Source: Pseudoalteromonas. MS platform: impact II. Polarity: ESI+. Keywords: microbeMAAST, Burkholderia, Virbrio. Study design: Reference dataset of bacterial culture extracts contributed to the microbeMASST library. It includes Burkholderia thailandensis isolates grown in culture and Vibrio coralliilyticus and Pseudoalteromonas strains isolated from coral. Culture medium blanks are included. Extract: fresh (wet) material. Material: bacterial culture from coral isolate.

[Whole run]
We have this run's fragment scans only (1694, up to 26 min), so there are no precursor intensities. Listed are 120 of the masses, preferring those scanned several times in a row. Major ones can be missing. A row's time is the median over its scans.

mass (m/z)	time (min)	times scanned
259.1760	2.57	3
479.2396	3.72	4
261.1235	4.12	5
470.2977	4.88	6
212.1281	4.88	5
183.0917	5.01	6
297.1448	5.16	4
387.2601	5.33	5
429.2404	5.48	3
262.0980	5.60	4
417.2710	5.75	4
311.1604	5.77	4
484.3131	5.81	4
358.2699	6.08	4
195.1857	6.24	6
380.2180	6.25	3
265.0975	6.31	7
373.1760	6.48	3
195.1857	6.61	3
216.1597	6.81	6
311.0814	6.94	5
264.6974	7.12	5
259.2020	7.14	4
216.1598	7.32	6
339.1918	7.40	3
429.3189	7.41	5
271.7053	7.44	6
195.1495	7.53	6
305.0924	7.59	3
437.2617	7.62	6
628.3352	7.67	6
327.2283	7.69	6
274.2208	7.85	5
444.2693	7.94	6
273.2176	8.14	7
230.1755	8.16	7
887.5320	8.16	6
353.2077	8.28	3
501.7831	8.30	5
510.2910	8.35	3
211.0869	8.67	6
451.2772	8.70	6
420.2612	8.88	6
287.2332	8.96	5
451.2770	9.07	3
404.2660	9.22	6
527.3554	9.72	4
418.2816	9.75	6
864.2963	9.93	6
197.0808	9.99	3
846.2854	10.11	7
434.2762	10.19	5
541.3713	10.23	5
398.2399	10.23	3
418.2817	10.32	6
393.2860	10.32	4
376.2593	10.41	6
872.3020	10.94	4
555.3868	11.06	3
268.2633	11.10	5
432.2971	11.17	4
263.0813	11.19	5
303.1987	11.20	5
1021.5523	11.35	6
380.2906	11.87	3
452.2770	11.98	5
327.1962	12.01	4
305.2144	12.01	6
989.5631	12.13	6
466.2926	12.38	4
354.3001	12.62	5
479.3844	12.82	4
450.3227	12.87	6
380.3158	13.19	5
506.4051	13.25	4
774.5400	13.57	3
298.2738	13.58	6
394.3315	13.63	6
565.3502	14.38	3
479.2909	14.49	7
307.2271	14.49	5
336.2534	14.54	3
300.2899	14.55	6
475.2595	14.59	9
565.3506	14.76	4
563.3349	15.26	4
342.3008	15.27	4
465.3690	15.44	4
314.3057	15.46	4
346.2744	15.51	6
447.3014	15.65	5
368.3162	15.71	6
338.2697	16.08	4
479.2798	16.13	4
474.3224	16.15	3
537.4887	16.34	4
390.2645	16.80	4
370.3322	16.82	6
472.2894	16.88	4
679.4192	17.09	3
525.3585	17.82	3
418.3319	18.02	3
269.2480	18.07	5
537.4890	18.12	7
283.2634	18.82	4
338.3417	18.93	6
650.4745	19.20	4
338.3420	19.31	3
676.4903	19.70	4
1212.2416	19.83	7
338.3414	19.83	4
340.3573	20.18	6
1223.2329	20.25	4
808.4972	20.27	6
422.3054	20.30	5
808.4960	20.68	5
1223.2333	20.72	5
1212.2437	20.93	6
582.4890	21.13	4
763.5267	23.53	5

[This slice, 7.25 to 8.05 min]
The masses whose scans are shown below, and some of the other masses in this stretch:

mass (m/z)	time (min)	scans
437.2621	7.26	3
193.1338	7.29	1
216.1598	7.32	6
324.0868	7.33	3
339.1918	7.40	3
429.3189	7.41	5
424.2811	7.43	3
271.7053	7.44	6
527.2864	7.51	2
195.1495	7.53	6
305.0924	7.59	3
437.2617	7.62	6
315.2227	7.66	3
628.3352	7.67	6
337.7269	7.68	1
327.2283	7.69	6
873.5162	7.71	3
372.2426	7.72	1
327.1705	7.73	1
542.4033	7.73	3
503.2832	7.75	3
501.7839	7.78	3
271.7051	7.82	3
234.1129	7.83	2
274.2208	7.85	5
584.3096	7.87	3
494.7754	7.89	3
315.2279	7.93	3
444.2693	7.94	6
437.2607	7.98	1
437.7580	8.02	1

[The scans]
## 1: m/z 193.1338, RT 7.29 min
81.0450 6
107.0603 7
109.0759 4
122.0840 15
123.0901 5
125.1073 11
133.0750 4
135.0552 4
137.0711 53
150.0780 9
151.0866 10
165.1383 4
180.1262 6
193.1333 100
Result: Composition C11H17N2O+; not identified further.
Fragment ions:
  81.0450 C4H5N2+
  107.0603 C6H7N2+
  109.0759 C6H9N2+
  122.0840 C7H10N2+•
  125.1073 C7H13N2+
  133.0750 C8H9N2+
  135.0552 C7H7N2O+
  137.0711 C7H9N2O+
  150.0780 C8H10N2O+•
  151.0866 C8H11N2O+
  165.1383 C10H17N2+
  180.1262 C10H16N2O+•
  193.1333 precursor

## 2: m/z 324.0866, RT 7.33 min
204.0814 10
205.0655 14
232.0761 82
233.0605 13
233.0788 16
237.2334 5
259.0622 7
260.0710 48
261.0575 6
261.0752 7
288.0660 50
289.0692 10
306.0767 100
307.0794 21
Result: C18H14NO5+; most likely C18H13NO5 as [M+H]+. No structure assigned.
Fragment ions:
  204.0814 C15H10N+
  205.0655 C15H9O+
  232.0761 C16H10NO+
  233.0605 C16H9O2+
  260.0710 C17H10NO2+
  288.0660 C18H10NO3+
  306.0767 C18H12NO4+

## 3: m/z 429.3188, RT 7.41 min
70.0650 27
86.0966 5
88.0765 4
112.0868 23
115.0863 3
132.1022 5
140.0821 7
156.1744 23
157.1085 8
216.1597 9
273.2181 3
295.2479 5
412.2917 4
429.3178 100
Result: Ion formula probably C20H41N6O4+.
Fragment ions:
  70.0650 C4H8N+
  86.0966 C5H12N+
  88.0765 C4H10NO+
  112.0868 C5H10N3+
  115.0863 C5H11N2O+
  132.1022 C6H14NO2+
  140.0821 C6H10N3O+
  156.1744 C10H22N+
  157.1085 C6H13N4O+
  216.1597 C11H22NO3+
  273.2181 C14H29N2O3+
  295.2479 C16H31N4O+
  412.2917 C20H38N5O4+
  429.3178 precursor

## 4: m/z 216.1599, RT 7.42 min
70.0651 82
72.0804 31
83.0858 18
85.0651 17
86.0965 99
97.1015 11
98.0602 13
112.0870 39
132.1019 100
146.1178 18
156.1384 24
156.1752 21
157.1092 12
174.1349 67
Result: C11H22NO3+; most likely C11H21NO3 as [M+H]+. No structure assigned. Class: Carboxylic acids and derivatives.
Fragment ions:
  70.0651 C4H8N+
  72.0804 C4H10N+
  83.0858 C6H11+
  85.0651 C5H9O+
  86.0965 C5H12N+
  97.1015 C7H13+
  98.0602 C5H8NO+
  132.1019 C6H14NO2+
  146.1178 C7H16NO2+
  156.1384 C9H18NO+

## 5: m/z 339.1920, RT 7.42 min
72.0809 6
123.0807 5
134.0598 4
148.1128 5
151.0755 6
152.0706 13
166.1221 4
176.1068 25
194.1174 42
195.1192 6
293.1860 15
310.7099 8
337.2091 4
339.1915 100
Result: C17H27N2O5+; most likely C17H26N2O5 as [M+H]+. No structure assigned. Class: Carboxylic acids and derivatives.
Fragment ions:
  72.0809 C4H10N+
  123.0807 C8H11O+
  134.0598 C8H8NO+
  148.1128 C10H14N+
  151.0755 C9H11O2+
  152.0706 C8H10NO2+
  166.1221 C10H16NO+
  176.1068 C11H14NO+
  194.1174 C11H16NO2+
  293.1860 C16H25N2O3+
  339.1915 precursor

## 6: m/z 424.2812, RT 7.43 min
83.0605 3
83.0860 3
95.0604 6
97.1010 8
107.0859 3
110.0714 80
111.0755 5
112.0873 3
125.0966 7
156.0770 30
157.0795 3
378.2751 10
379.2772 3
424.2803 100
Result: C22H38N3O5+; most likely C22H37N3O5 as [M+H]+. No structure assigned. Class: Carboxylic acids and derivatives.
Possible structures for C22H37N3O5 [M+H]+ (probability):
  O=C(O)CCCCCCCCCCCCCCC(=O)NC(Cc1cnc[nH]1)C(=O)O (in silico) 0.13
  CCCCCCCC(=O)OCCCCCCCC(=O)NC(Cc1cnc[nH]1)C(=O)O (in silico) 0.03
  other 0.84
Fragment ions:
  95.0604 C5H7N2+
  97.1010 C7H13+
  110.0714 C5H8N3+
  112.0873 C5H10N3+
  125.0966 C8H13O+
  156.0770 C6H10N3O2+
  378.2751 C21H36N3O3+
  424.2803 precursor

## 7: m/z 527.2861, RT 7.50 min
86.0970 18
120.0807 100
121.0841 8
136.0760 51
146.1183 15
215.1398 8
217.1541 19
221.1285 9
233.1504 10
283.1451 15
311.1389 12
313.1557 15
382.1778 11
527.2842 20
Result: C28H39N4O6+; most likely C28H38N4O6 as [M+H]+. No structure assigned. Class: Polypeptides.
Fragment ions:
  86.0970 C5H12N+
  120.0807 C8H10N+
  136.0760 C8H10NO+
  146.1183 C7H16NO2+
  215.1398 C10H19N2O3+
  217.1541 C10H21N2O3+
  221.1285 C12H17N2O2+
  233.1504 C10H21N2O4+
  283.1451 C17H19N2O2+
  311.1389 C18H19N2O3+
  313.1557 C18H21N2O3+
  527.2842 precursor

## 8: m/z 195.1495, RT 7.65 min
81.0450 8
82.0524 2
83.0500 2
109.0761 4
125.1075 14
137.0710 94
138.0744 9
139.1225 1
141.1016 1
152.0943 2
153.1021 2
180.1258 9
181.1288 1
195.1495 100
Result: Composition C11H19N2O+; not identified further.
Fragment ions:
  81.0450 C4H5N2+
  109.0761 C6H9N2+
  125.1075 C7H13N2+
  137.0710 C7H9N2O+
  180.1258 C10H16N2O+•
  195.1495 precursor

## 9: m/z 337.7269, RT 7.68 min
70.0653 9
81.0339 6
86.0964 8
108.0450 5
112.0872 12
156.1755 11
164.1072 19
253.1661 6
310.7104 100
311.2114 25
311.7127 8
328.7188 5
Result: Low-mass fragments fit 86.0964 C5H12N+, 81.0339 C5H5O+, 70.0653 C4H8N+.

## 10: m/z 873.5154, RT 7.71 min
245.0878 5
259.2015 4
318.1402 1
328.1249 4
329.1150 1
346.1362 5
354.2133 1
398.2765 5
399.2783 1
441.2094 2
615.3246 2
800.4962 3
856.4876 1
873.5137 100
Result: Losses from the precursor: NH3 to 856.4876.

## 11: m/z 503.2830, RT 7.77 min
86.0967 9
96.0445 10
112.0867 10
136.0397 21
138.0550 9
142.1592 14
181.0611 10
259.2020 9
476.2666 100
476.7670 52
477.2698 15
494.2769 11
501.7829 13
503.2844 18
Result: Low-mass fragments fit 142.1592 C9H20N+, 138.0550 C7H8NO2+, 112.0867 C5H10N3+, 96.0445 C5H6NO+, 86.0967 C5H12N+.

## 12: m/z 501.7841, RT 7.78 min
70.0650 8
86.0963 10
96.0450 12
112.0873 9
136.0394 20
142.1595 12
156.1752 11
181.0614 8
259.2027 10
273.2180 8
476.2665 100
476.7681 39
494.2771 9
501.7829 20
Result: Low-mass fragments fit 156.1752 C10H22N+, 142.1595 C9H20N+, 96.0450 C5H6NO+, 86.0963 C5H12N+, 70.0650 C4H8N+.

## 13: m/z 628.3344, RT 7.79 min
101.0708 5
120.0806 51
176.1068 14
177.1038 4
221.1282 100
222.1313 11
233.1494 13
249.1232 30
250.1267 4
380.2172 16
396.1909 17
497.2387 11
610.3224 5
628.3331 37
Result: C32H46N5O8+; most likely C32H45N5O8 as [M+H]+. No structure assigned. Class: Carboxylic acids and derivatives.
Possible structures for C32H45N5O8 [M+H]+ (probability):
  CC(C)CC(NC(=O)C(NC(=O)C(Cc1ccccc1)NC(=O)C(Cc1ccccc1)NC(=O)C(N)C(C)O)C(C)O)C(=O)O (in silico) 0.09
  CCC(C)C(NC(=O)C(NC(=O)C(Cc1ccccc1)NC(=O)C(Cc1ccccc1)NC(=O)C(N)C(C)O)C(C)O)C(=O)O (in silico) 0.08
  other 0.83
Fragment ions:
  101.0708 C4H9N2O+
  120.0806 C8H10N+
  176.1068 C11H14NO+
  221.1282 C12H17N2O2+
  233.1494 C10H21N2O4+
  249.1232 C13H17N2O3+
  380.2172 C19H30N3O5+
  396.1909 C22H26N3O4+
  497.2387 C26H33N4O6+
  610.3224 C32H44N5O7+
  628.3331 precursor

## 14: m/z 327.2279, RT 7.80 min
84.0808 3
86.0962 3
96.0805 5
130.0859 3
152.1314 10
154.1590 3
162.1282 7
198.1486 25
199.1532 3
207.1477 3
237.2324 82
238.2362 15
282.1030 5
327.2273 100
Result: Formula candidates: C17H31N2O4+ 0.83. Assuming C17H31N2O4+: fragments: 237.2324 C15H29N2+, 198.1486 C11H20NO2+, 162.1282 C11H16N+, 96.0805 C6H10N+, 84.0808 C5H10N+.

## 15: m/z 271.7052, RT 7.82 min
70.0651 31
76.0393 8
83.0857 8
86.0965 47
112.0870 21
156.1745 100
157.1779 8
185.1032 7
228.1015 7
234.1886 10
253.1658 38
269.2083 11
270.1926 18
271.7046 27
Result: Low-mass fragments fit 70.0651 C4H8N+. Possible markers: 70.0651 (proline immonium).

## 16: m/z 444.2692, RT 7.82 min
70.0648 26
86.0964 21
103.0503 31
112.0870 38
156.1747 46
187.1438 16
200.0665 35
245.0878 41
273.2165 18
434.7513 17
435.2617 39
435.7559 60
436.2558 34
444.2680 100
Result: Low-mass fragments fit 156.1747 C10H22N+, 112.0870 C5H10N3+, 103.0503 C3H7N2O2+, 86.0964 C5H12N+, 70.0648 C4H8N+. Possible markers: 86.0964 (leucine or isoleucine immonium), 70.0648 (proline immonium).

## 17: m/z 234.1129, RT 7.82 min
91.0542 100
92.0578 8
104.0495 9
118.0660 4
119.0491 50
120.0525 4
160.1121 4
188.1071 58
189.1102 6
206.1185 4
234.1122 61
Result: C13H16NO3+; most likely C13H15NO3 as [M+H]+. No structure assigned.
Fragment ions:
  91.0542 C7H7+
  104.0495 C7H6N+
  119.0491 C8H7O+
  188.1071 C12H14NO+
  234.1122 precursor

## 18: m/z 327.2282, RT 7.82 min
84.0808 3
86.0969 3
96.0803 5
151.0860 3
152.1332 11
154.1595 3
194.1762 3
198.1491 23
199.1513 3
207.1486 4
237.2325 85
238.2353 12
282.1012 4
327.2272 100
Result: Formula candidates: C17H31N2O4+ 0.81. Assuming C17H31N2O4+: assigned product ions: 237.2325 C15H29N2+, 207.1486 C12H19N2O+, 198.1491 C11H20NO2+, 96.0803 C6H10N+.

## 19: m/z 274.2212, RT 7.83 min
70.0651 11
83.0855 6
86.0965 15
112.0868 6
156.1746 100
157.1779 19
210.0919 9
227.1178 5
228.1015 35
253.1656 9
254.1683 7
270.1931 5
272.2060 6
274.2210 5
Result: Ion formula probably C14H29N2O3+. The selected precursor is its M+1 isotope peak.

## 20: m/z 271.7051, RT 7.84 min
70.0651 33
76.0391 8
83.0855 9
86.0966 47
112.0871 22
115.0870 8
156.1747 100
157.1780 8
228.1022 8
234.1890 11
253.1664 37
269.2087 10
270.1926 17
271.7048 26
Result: Low-mass fragments fit 70.0651 C4H8N+. Possible markers: 70.0651 (proline immonium).

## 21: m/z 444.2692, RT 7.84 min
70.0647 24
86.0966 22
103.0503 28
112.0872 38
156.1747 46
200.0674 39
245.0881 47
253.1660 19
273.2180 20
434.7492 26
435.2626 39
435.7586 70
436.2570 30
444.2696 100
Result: Low-mass fragments fit 156.1747 C10H22N+, 103.0503 C3H7N2O2+, 86.0966 C5H12N+, 70.0647 C4H8N+. Possible markers: 86.0966 (leucine or isoleucine immonium), 70.0647 (proline immonium).

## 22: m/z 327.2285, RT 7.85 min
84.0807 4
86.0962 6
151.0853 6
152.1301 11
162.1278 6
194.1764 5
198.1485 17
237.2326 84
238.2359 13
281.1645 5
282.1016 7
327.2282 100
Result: Formula candidates: C17H31N2O4+ 0.62. Assuming C17H31N2O4+: fragment formulas: 237.2326 C15H29N2+, 198.1485 C11H20NO2+, 162.1278 C11H16N+, 86.0962 C5H12N+, 84.0807 C5H10N+.

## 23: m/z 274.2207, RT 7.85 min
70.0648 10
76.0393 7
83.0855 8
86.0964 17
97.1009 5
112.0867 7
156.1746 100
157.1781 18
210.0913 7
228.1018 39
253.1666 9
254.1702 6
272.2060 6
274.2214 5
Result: C14H29N2O3+; most likely C14H28N2O3 as [M+H]+. No structure assigned. The selected precursor is its M+1 isotope peak.

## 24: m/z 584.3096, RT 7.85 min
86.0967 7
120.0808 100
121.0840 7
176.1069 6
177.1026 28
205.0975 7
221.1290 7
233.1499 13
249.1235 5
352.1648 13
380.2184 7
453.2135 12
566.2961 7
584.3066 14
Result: Low-mass fragments fit 120.0808 C8H10N+, 86.0967 C5H12N+. Possible markers: 120.0808 (phenylalanine immonium).

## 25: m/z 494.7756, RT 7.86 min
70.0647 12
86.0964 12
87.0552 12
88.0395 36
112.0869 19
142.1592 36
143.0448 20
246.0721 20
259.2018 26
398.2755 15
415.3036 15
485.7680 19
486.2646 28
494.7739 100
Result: Low-mass fragments fit 143.0448 C5H7N2O3+, 142.1592 C9H20N+, 112.0869 C5H10N3+, 88.0395 C3H6NO2+, 87.0552 C3H7N2O+, 86.0964 C5H12N+, 70.0647 C4H8N+. Possible markers: 86.0964 (leucine or isoleucine immonium), 70.0647 (proline immonium).

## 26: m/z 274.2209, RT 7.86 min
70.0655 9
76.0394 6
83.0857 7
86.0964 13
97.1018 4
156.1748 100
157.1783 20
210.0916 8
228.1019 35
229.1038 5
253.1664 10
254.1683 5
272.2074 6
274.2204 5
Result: C14H29N2O3+; most likely C14H28N2O3 as [M+H]+. No structure assigned. Class: Carboxylic acids and derivatives. The selected precursor is its M+1 isotope peak.

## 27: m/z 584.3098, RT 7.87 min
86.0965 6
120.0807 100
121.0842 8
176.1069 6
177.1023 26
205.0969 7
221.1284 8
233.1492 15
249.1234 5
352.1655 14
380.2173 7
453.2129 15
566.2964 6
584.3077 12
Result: Low-mass fragments fit 120.0807 C8H10N+, 86.0965 C5H12N+. Possible markers: 120.0807 (phenylalanine immonium).

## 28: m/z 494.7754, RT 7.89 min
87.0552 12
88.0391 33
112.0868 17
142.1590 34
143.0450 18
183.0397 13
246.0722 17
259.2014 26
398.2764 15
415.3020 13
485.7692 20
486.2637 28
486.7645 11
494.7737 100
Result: Low-mass fragments fit 143.0450 C5H7N2O3+, 142.1590 C9H20N+, 112.0868 C5H10N3+, 88.0391 C3H6NO2+, 87.0552 C3H7N2O+.

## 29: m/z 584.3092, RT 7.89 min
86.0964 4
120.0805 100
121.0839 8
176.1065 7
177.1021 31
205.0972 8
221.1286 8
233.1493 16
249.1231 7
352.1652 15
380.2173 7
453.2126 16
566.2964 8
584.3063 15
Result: Low-mass fragments fit 120.0805 C8H10N+. Possible markers: 120.0805 (phenylalanine immonium).

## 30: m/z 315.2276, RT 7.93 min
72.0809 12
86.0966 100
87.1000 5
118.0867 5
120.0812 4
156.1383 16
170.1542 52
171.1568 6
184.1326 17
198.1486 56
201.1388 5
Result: C16H31N2O4+; most likely C16H30N2O4 as [M+H]+. No structure assigned.
Fragment ions:
  72.0809 C4H10N+
  86.0966 C5H12N+
  118.0867 C5H12NO2+
  120.0812 C8H10N+
  156.1383 C9H18NO+
  170.1542 C10H20NO+
  184.1326 C10H18NO2+
  198.1486 C11H20NO2+
  201.1388 C13H17N2+

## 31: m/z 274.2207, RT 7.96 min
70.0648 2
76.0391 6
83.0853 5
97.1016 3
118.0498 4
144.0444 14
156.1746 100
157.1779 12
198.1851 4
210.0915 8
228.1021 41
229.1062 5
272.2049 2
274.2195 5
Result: C14H29N2O3+; most likely C14H28N2O3 as [M+H]+. No structure assigned. Class: Carboxylic acids and derivatives. The selected precursor is its M+1 isotope peak.

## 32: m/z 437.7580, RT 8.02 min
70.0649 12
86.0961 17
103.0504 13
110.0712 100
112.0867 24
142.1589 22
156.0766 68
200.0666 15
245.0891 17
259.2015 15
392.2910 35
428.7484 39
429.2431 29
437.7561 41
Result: Low-mass fragments fit 156.0766 C6H10N3O2+, 142.1589 C9H20N+, 112.0867 C5H10N3+, 110.0712 C5H8N3+, 103.0504 C3H7N2O2+, 86.0961 C5H12N+, 70.0649 C4H8N+. Possible markers: 110.0712 (histidine immonium), 86.0961 (leucine or isoleucine immonium).

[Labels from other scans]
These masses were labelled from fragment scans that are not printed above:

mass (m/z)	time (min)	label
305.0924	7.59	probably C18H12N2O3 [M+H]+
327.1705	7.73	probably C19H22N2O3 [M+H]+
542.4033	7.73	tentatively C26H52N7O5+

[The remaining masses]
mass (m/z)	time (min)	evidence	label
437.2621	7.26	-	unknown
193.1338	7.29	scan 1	C11H17N2O+
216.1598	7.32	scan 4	probably C11H21NO3 [M+H]+
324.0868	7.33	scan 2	probably C18H13NO5 [M+H]+
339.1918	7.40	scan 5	probably C17H26N2O5 [M+H]+
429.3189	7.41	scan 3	tentatively C20H41N6O4+
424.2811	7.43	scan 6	probably C22H37N3O5 [M+H]+
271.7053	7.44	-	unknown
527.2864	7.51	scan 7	probably C28H38N4O6 [M+H]+
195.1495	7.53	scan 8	C11H19N2O+
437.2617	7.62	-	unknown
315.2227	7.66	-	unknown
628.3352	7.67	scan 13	probably C32H45N5O8 [M+H]+
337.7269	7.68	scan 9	unknown
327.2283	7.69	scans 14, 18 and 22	unknown
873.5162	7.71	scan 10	unknown
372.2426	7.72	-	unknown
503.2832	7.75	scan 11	unknown
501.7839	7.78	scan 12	unknown
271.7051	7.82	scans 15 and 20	unknown
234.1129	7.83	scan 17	probably C13H15NO3 [M+H]+
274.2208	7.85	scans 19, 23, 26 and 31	perhaps an isotope peak of C14H29N2O3+
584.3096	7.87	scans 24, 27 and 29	unknown
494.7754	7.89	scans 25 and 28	unknown
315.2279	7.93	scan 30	probably C16H30N2O4 [M+H]+
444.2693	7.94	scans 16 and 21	unknown
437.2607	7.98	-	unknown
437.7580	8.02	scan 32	unknown